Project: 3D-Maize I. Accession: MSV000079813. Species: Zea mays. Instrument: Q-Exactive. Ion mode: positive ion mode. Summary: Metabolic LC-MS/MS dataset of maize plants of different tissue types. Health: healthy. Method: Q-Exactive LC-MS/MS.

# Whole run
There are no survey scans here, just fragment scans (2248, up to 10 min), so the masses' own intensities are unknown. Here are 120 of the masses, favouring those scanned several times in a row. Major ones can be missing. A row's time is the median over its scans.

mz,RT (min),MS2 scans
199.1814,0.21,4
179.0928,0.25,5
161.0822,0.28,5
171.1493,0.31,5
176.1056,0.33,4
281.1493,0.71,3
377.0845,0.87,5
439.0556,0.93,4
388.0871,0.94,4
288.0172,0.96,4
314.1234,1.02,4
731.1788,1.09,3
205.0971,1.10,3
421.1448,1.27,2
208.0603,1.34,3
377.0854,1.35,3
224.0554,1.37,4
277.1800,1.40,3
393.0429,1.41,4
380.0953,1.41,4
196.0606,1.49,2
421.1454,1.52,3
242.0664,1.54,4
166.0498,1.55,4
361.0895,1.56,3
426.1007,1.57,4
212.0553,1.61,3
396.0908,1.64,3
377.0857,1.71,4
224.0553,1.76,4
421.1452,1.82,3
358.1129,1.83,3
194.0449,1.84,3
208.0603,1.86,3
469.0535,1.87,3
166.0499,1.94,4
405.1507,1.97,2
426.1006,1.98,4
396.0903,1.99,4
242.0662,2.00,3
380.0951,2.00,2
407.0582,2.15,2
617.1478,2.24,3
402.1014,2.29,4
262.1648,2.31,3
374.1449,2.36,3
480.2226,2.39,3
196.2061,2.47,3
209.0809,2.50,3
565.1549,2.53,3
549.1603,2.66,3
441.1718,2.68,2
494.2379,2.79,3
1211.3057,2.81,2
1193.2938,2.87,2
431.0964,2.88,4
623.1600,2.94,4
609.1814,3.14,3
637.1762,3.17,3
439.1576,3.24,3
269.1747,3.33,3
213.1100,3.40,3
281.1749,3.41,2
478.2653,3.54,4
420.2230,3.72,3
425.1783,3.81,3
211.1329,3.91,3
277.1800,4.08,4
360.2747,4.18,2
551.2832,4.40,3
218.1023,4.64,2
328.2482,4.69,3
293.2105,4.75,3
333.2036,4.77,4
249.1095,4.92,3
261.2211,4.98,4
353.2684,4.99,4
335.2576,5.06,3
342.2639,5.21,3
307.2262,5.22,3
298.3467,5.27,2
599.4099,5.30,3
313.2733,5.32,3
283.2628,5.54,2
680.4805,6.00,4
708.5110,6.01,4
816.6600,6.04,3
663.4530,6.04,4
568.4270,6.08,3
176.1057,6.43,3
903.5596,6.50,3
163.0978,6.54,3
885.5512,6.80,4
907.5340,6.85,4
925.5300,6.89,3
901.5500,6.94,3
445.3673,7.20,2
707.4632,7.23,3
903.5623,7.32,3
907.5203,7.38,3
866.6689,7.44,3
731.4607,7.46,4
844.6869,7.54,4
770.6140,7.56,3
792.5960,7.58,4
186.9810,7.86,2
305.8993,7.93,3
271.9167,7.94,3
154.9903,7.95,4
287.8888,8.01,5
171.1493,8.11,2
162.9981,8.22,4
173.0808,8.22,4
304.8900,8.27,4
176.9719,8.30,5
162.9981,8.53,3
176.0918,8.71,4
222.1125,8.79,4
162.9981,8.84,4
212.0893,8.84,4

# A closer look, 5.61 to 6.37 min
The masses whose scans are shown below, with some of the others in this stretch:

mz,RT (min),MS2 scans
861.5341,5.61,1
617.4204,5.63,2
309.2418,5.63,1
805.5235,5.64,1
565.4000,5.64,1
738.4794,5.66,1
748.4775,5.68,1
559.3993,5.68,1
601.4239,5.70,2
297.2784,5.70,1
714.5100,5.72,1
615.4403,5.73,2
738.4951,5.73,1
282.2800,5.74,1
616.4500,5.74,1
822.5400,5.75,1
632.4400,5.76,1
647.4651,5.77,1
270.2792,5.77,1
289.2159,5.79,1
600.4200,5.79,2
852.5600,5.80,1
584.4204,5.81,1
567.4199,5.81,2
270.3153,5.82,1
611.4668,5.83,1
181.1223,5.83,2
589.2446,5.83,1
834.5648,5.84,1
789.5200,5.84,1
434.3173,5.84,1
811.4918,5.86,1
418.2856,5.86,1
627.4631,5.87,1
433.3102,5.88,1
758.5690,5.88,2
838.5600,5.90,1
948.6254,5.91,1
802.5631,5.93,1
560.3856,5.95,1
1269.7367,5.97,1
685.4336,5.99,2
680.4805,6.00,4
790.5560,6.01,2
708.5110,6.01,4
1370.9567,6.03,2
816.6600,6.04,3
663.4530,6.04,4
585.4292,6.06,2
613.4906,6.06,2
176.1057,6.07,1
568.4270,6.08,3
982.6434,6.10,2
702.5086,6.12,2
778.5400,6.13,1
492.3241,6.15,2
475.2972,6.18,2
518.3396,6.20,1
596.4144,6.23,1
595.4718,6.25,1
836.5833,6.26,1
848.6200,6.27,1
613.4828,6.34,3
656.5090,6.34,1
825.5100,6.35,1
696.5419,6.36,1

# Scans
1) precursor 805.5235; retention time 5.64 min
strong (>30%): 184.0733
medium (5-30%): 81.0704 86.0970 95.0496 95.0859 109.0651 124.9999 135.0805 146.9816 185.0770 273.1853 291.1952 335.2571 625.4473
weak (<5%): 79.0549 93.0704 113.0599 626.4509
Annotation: Fragments with one fitting formula: 135.0805 C9H11O+, 109.0651 C7H9O+, 95.0859 C7H11+, 95.0496 C6H7O+, 86.0970 C5H12N+, 81.0704 C6H9+.

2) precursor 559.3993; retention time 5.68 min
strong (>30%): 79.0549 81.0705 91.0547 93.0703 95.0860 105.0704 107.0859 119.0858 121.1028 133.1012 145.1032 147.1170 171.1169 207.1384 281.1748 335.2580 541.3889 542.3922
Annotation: Ion formula probably C34H55O6+.
Peak formulas, by exact mass: 79.0549 = C6H7+; 81.0705 = C6H9+; 91.0547 = C7H7+; 93.0703 = C7H9+; 95.0860 = C7H11+; 105.0704 = C8H9+; 107.0859 = C8H11+; 119.0858 = C9H11+; 133.1012 = C10H13+; 147.1170 = C11H15+; 171.1169 = C13H15+; 207.1384 = C13H19O2+; 281.1748 = C16H25O4+; 335.2580 = C21H35O3+; 541.3889 = C34H53O5+

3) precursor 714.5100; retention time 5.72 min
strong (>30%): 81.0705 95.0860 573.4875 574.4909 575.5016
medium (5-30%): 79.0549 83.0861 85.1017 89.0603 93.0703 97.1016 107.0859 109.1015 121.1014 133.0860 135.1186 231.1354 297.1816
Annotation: Composition C39H73NO8P+; not identified further. Class: Glycerophospholipids.
Peak formulas, by exact mass: 79.0549 = C6H7+; 81.0705 = C6H9+; 83.0861 = C6H11+; 85.1017 = C6H13+; 93.0703 = C7H9+; 95.0860 = C7H11+; 97.1016 = C7H13+; 107.0859 = C8H11+; 109.1015 = C8H13+; 121.1014 = C9H13+; 573.4875 = C37H65O4+

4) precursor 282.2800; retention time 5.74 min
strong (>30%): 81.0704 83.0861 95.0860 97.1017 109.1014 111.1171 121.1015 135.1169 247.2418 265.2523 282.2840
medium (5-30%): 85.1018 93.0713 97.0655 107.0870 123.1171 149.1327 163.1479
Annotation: FA 18:1 amide, C18H35NO, [M+H]+ (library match). Belongs to fatty acid amide.
Peak formulas, by exact mass: 81.0704 = C6H9+; 83.0861 = C6H11+; 85.1018 = C6H13+; 95.0860 = C7H11+; 97.1017 = C7H13+; 109.1014 = C8H13+; 111.1171 = C8H15+; 121.1015 = C9H13+; 123.1171 = C9H15+; 135.1169 = C10H15+; 149.1327 = C11H17+; 247.2418 = C18H31+; 265.2523 = C18H33O+

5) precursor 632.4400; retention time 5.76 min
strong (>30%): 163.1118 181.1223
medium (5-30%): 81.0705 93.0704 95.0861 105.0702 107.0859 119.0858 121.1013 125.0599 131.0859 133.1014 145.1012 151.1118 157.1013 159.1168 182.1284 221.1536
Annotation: Fragments with one fitting formula: 163.1118 C11H15O+, 159.1168 C12H15+, 157.1013 C12H13+, 151.1118 C10H15O+, 145.1012 C11H13+, 133.1014 C10H13+, 131.0859 C10H11+, 125.0599 C7H9O2+, 121.1013 C9H13+, 119.0858 C9H11+, 107.0859 C8H11+, 105.0702 C8H9+, 95.0861 C7H11+, 93.0704 C7H9+, 81.0705 C6H9+.

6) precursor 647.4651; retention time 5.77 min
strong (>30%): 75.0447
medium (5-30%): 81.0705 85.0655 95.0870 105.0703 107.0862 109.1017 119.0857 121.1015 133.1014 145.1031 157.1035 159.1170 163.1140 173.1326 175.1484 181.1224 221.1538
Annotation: Candidate ion formulas, none certain: C35H68O8P+ 0.60; C42H63O5+ 0.12. If right, neutral C35H67O8P, [M+H]+. Under C35H68O8P+: assigned ions: 221.1538 C14H21O2+, 181.1224 C11H17O2+, 175.1484 C13H19+, 173.1326 C13H17+, 159.1170 C12H15+, 133.1014 C10H13+, 121.1015 C9H13+, 119.0857 C9H11+, 109.1017 C8H13+, 107.0862 C8H11+, 105.0703 C8H9+, 85.0655 C5H9O+, 81.0705 C6H9+, 75.0447 C3H7O2+.

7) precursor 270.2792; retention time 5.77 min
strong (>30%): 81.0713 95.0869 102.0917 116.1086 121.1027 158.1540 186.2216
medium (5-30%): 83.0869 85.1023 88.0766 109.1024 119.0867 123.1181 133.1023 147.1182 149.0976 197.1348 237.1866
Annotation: Candidate ion formulas, none certain: C17H36NO+ 0.18. Fragments with one fitting formula: 158.1540 C9H20NO+, 102.0917 C5H12NO+.

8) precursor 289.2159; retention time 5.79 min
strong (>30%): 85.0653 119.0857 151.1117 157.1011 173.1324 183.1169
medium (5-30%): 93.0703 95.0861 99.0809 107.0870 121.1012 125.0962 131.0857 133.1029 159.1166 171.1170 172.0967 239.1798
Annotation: Candidate ion formulas, none certain: C19H29O2+ 0.77. Under C19H29O2+: assigned ions: 239.1798 C18H23+, 173.1324 C13H17+, 171.1170 C13H15+, 159.1166 C12H15+, 157.1011 C12H13+, 151.1117 C10H15O+, 131.0857 C10H11+, 125.0962 C8H13O+, 121.1012 C9H13+, 119.0857 C9H11+, 99.0809 C6H11O+, 95.0861 C7H11+, 93.0703 C7H9+, 85.0653 C5H9O+.

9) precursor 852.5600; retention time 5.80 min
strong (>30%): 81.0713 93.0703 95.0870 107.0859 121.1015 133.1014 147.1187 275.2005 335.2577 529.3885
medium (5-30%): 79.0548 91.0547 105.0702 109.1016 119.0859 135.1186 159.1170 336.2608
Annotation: Ion formula probably C43H83NO13P+. This scan alone may not settle the call.
Peak formulas, by exact mass: 79.0548 = C6H7+; 91.0547 = C7H7+; 93.0703 = C7H9+; 105.0702 = C8H9+; 107.0859 = C8H11+; 109.1016 = C8H13+; 119.0859 = C9H11+; 121.1015 = C9H13+; 133.1014 = C10H13+; 159.1170 = C12H15+; 275.2005 = C18H27O2+; 529.3885 = C26H58O8P+

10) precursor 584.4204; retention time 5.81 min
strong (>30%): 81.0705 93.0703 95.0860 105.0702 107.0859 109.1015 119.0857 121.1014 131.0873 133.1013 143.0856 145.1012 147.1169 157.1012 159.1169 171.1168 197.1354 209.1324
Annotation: Candidate ion formulas, none certain: C38H54N3O2+ 0.17. Fragments with one fitting formula: 171.1168 C13H15+, 159.1169 C12H15+, 157.1012 C12H13+, 147.1169 C11H15+, 145.1012 C11H13+, 143.0856 C11H11+, 133.1013 C10H13+, 121.1014 C9H13+, 119.0857 C9H11+, 109.1015 C8H13+, 107.0859 C8H11+, 105.0702 C8H9+, 95.0860 C7H11+, 93.0703 C7H9+, 81.0705 C6H9+.

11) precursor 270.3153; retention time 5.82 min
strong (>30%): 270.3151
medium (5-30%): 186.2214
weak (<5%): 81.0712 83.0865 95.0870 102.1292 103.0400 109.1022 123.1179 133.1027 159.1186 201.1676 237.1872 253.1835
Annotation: Composition C18H40N+; not identified further. This scan alone may not settle the call.

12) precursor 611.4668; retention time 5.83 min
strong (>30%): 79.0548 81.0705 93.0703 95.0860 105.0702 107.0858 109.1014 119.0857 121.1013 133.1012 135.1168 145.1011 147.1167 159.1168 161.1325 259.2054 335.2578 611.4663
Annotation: Composition C39H63O5+; not identified further.
Peak formulas, by exact mass: 79.0548 = C6H7+; 81.0705 = C6H9+; 93.0703 = C7H9+; 95.0860 = C7H11+; 105.0702 = C8H9+; 107.0858 = C8H11+; 109.1014 = C8H13+; 119.0857 = C9H11+; 121.1013 = C9H13+; 133.1012 = C10H13+; 135.1168 = C10H15+; 145.1011 = C11H13+; 147.1167 = C11H15+; 159.1168 = C12H15+; 161.1325 = C12H17+; 259.2054 = C18H27O+; 335.2578 = C21H35O3+; 611.4663 = C39H63O5+ precursor

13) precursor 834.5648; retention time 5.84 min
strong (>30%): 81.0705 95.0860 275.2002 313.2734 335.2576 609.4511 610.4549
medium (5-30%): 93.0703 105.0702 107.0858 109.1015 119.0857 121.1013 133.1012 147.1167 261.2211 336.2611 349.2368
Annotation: Fragments with one fitting formula: 147.1167 C11H15+, 133.1012 C10H13+, 121.1013 C9H13+, 119.0857 C9H11+, 109.1015 C8H13+, 107.0858 C8H11+, 105.0702 C8H9+, 95.0860 C7H11+, 93.0703 C7H9+, 81.0705 C6H9+.

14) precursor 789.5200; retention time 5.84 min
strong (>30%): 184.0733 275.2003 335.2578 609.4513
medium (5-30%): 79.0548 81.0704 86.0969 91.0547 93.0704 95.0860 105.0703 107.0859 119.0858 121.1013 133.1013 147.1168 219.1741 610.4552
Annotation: Fragments with one fitting formula: 147.1168 C11H15+, 133.1013 C10H13+, 121.1013 C9H13+, 119.0858 C9H11+, 107.0859 C8H11+, 105.0703 C8H9+, 95.0860 C7H11+, 93.0704 C7H9+, 91.0547 C7H7+, 86.0969 C5H12N+, 81.0704 C6H9+, 79.0548 C6H7+.

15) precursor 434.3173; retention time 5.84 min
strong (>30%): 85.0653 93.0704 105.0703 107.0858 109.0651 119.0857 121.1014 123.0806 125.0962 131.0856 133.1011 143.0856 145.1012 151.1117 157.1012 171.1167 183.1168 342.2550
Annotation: Candidate ion formulas, none certain: C28H40N3O+ 0.18. Fragments with one fitting formula: 171.1167 C13H15+, 157.1012 C12H13+, 151.1117 C10H15O+, 145.1012 C11H13+, 143.0856 C11H11+, 133.1011 C10H13+, 131.0856 C10H11+, 125.0962 C8H13O+, 123.0806 C8H11O+, 121.1014 C9H13+, 119.0857 C9H11+, 109.0651 C7H9O+, 107.0858 C8H11+, 105.0703 C8H9+, 93.0704 C7H9+, 85.0653 C5H9O+.

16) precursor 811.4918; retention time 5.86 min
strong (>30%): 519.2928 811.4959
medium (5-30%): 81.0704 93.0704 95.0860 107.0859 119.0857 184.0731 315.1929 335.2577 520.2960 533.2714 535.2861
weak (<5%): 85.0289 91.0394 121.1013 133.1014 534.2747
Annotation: Fragments with one fitting formula: 133.1014 C10H13+, 121.1013 C9H13+, 119.0857 C9H11+, 107.0859 C8H11+, 95.0860 C7H11+, 93.0704 C7H9+, 91.0394 C3H7O3+, 85.0289 C4H5O2+, 81.0704 C6H9+.

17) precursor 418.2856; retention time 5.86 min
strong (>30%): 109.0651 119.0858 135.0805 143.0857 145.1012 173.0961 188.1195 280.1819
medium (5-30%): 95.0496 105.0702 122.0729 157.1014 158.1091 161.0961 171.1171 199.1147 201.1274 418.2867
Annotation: Candidate ion formulas, none certain: C27H36N3O+ 0.79. If right, neutral C27H35N3O, [M+H]+. Under C27H36N3O+: fragments: 280.1819 C18H22N3+, 201.1274 C14H17O+, 188.1195 C11H14N3+, 173.0961 C12H13O+, 171.1171 C13H15+, 161.0961 C11H13O+, 157.1014 C12H13+, 145.1012 C11H13+, 143.0857 C11H11+, 135.0805 C9H11O+, 119.0858 C9H11+, 109.0651 C7H9O+, 105.0702 C8H9+, 95.0496 C6H7O+.

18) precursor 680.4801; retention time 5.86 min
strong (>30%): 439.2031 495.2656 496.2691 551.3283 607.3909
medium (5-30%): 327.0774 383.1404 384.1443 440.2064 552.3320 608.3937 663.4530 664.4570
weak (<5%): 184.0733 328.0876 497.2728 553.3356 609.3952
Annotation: Likely Tris(2,4-di-tert-butylphenyl)phosphate, CC(C)(C)c1ccc(OP(=O)(Oc2ccc(C(C)(C)C)cc2C(C)(C)C)Oc2ccc(C(C)(C)C)cc2C(C)(C)C)c(C(C)(C)C)c1 (C42H63O4P, [M+NH4]+). Class: Organic phosphoric acids and derivatives.
Peak formulas, by exact mass: 383.1404 = C22H24O4P+; 439.2031 = C26H32O4P+; 495.2656 = C30H40O4P+; 551.3283 = C34H48O4P+; 607.3909 = C38H56O4P+; 663.4530 = C42H64O4P+
Candidates for C42H63O4P [M+NH4]+, with the chance of each: 0.79 Tris(2,4-di-tert-butylphenyl)phosphate, CC(C)(C)c1ccc(OP(=O)(Oc2ccc(C(C)(C)C)cc2C(C)(C)C)Oc2ccc(C(C)(C)C)cc2C(C)(C)C)c(C(C)(C)C)c1; 0.21 other

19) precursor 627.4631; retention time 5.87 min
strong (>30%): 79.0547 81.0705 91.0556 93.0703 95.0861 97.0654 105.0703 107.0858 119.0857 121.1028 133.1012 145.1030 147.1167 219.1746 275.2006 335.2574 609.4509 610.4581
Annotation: Ion formula probably C39H63O6+.
Peak formulas, by exact mass: 79.0547 = C6H7+; 81.0705 = C6H9+; 93.0703 = C7H9+; 95.0861 = C7H11+; 97.0654 = C6H9O+; 105.0703 = C8H9+; 107.0858 = C8H11+; 119.0857 = C9H11+; 133.1012 = C10H13+; 147.1167 = C11H15+; 219.1746 = C15H23O+; 275.2006 = C18H27O2+; 609.4509 = C39H61O5+

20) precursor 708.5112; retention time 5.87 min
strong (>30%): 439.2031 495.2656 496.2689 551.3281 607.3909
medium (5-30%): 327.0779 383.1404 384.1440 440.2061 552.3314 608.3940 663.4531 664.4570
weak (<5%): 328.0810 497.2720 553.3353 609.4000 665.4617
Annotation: Candidate ion formulas, none certain: C44H71NO4P+ 0.14.

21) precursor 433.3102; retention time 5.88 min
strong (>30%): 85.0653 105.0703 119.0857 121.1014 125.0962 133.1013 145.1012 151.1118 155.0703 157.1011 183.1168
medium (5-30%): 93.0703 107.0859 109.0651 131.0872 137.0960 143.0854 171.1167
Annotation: Ion formula probably C30H41O2+. Class: Prenol lipids.
Peak formulas, by exact mass: 85.0653 = C5H9O+; 93.0703 = C7H9+; 105.0703 = C8H9+; 107.0859 = C8H11+; 109.0651 = C7H9O+; 119.0857 = C9H11+; 121.1014 = C9H13+; 125.0962 = C8H13O+; 133.1013 = C10H13+; 137.0960 = C9H13O+; 143.0854 = C11H11+; 145.1012 = C11H13+; 151.1118 = C10H15O+; 157.1011 = C12H13+; 171.1167 = C13H15+; 183.1168 = C14H15+
Candidates for C30H42O3 [M+H-H2O]+, with the chance of each: 0.06 CC(C=CC=C(C)C=CC1=C(C)CC(O)CC1(C)C)=CC=CC=C(C)C=CC(=O)C(C)(C)O; 0.05 CC(C=CC=C(C)C=CC12OC1(C)CC(O)CC2(C)C)=CC=CC=C(C)C=CC=C(C)CO (in silico); 0.89 other

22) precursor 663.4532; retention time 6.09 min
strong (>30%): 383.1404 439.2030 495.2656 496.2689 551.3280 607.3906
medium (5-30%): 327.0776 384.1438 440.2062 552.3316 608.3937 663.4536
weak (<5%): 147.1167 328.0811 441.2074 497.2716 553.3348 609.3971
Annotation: This mass peaks at the same time as that of scan 18, and the two masses fit one molecule, C42H63O4P, as [M+NH4]+ there and [M+H]+ here. C42H63O4P, seen as [M+H]+. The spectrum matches Tris(2,4-di-tert-butylphenyl)phosphate, CC(C)(C)c1ccc(OP(=O)(Oc2ccc(C(C)(C)C)cc2C(C)(C)C)Oc2ccc(C(C)(C)C)cc2C(C)(C)C)c(C(C)(C)C)c1 (MSI level 2). Belongs to Organic acids and derivatives > Organic phosphoric acids and derivatives.
Peak formulas, by exact mass: 383.1404 = C22H24O4P+; 439.2030 = C26H32O4P+; 495.2656 = C30H40O4P+; 551.3280 = C34H48O4P+; 607.3906 = C38H56O4P+; 663.4536 = C42H64O4P+ precursor

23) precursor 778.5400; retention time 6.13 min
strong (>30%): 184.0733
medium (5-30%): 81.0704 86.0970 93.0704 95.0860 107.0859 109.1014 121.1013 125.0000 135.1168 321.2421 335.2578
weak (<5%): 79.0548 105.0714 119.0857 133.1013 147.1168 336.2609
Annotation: Level 3: PC 36:6 | C44H76NO8P | [M+H]+.
Peak formulas, by exact mass: 79.0548 = C6H7+; 81.0704 = C6H9+; 86.0970 = C5H12N+; 93.0704 = C7H9+; 95.0860 = C7H11+; 107.0859 = C8H11+; 109.1014 = C8H13+; 119.0857 = C9H11+; 121.1013 = C9H13+; 125.0000 = C2H6O4P+; 133.1013 = C10H13+; 135.1168 = C10H15+; 184.0733 = C5H15NO4P+; 321.2421 = C20H33O3+; 335.2578 = C21H35O3+

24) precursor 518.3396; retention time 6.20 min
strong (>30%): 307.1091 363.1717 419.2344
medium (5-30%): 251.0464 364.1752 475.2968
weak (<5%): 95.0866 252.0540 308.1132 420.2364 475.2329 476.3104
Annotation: Ion formula probably C30H49NO4P+.
Peak formulas, by exact mass: 307.1091 = C16H20O4P+; 363.1717 = C20H28O4P+; 419.2344 = C24H36O4P+; 475.2968 = C28H44O4P+

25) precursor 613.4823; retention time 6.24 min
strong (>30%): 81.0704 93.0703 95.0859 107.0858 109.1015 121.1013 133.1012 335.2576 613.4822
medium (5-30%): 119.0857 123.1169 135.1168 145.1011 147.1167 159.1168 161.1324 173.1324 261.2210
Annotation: Composition C39H65O5+; not identified further. Class: Glycerolipids.
Peak formulas, by exact mass: 81.0704 = C6H9+; 93.0703 = C7H9+; 95.0859 = C7H11+; 107.0858 = C8H11+; 109.1015 = C8H13+; 119.0857 = C9H11+; 121.1013 = C9H13+; 123.1169 = C9H15+; 133.1012 = C10H13+; 135.1168 = C10H15+; 145.1011 = C11H13+; 147.1167 = C11H15+; 159.1168 = C12H15+; 161.1324 = C12H17+; 173.1324 = C13H17+; 261.2210 = C18H29O+; 613.4822 = C39H65O5+ precursor

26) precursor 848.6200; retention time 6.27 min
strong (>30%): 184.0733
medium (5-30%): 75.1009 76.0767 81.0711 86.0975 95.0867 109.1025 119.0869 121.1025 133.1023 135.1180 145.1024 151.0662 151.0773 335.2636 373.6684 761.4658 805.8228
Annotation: Precursor ion composition C49H87NO8P+; no structure assigned.
Peak formulas, by exact mass: 76.0767 = C3H10NO+; 86.0975 = C5H12N+; 95.0867 = C7H11+; 133.1023 = C10H13+; 135.1180 = C10H15+; 145.1024 = C11H13+; 184.0733 = C5H15NO4P+

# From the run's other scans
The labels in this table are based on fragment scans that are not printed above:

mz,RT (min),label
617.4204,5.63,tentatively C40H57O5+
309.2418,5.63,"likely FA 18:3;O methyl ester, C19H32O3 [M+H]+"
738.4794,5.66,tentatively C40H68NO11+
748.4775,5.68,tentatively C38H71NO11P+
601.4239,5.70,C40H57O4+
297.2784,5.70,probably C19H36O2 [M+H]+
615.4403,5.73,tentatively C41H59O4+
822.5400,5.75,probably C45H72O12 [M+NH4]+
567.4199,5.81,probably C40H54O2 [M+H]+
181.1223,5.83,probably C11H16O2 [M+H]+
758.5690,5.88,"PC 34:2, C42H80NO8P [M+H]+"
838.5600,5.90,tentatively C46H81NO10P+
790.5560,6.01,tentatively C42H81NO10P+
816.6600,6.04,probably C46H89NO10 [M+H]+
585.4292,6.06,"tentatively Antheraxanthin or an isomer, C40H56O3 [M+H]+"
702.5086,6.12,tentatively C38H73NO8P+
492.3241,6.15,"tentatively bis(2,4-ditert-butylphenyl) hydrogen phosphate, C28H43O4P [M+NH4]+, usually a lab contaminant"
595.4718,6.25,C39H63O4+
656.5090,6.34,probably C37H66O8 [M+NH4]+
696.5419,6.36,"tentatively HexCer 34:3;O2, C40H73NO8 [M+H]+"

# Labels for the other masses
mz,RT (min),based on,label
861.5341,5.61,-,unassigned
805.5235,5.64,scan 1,unassigned
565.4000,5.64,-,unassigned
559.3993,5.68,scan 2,tentatively C34H55O6+
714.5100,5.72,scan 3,C39H73NO8P+
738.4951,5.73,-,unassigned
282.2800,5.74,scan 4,"putatively FA 18:1 amide, C18H35NO [M+H]+, usually a lab contaminant"
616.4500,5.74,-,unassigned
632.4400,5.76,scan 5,unassigned
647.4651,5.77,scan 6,unassigned
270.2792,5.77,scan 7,unassigned
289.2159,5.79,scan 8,unassigned
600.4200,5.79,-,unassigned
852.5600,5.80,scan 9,tentatively C43H83NO13P+
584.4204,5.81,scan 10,unassigned
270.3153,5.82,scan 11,probably C18H40N+
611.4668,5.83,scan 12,C39H63O5+
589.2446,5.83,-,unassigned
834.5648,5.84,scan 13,unassigned
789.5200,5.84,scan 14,unassigned
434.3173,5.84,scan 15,unassigned
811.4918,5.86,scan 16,unassigned
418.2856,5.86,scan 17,unassigned
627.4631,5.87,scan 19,tentatively C39H63O6+
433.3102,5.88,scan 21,tentatively C30H41O2+
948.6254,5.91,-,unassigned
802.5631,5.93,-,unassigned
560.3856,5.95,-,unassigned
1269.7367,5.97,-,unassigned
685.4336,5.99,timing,"probably [M+Na]+ of the molecule that gives 663.4530 (putatively Tris(2,4-di-tert-butylphenyl)phosphate), usually a lab contaminant"
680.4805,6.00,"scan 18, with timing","probably [M+NH4]+ of the molecule that gives 663.4530 (putatively Tris(2,4-di-tert-butylphenyl)phosphate), usually a lab contaminant"
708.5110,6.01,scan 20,unassigned
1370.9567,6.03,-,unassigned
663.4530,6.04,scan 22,"putatively Tris(2,4-di-tert-butylphenyl)phosphate, C42H63O4P [M+H]+, usually a lab contaminant"
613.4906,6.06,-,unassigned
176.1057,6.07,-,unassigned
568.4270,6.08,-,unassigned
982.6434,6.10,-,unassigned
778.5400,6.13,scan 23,"PC 36:6, C44H76NO8P [M+H]+"
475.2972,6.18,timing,"probably [M+H]+ of the molecule that gives 492.3241 (C28H43O4P), usually a lab contaminant"
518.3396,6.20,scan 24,tentatively C30H49NO4P+
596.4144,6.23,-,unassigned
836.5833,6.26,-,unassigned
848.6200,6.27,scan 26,C49H87NO8P+
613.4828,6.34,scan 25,C39H65O5+
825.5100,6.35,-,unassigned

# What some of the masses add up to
- At 6.04 min, 3 masses probably come from one molecule, putatively Tris(2,4-di-tert-butylphenyl)phosphate (C42H63O4P), usually a lab contaminant: 663.4530 [M+H]+, 685.4336 [M+Na]+ and 680.4805 [M+NH4]+.
- At 6.15 min, 2 masses probably come from one molecule, tentatively bis(2,4-ditert-butylphenyl) hydrogen phosphate (C28H43O4P), usually a lab contaminant: 492.3241 [M+NH4]+ and 475.2972 [M+H]+.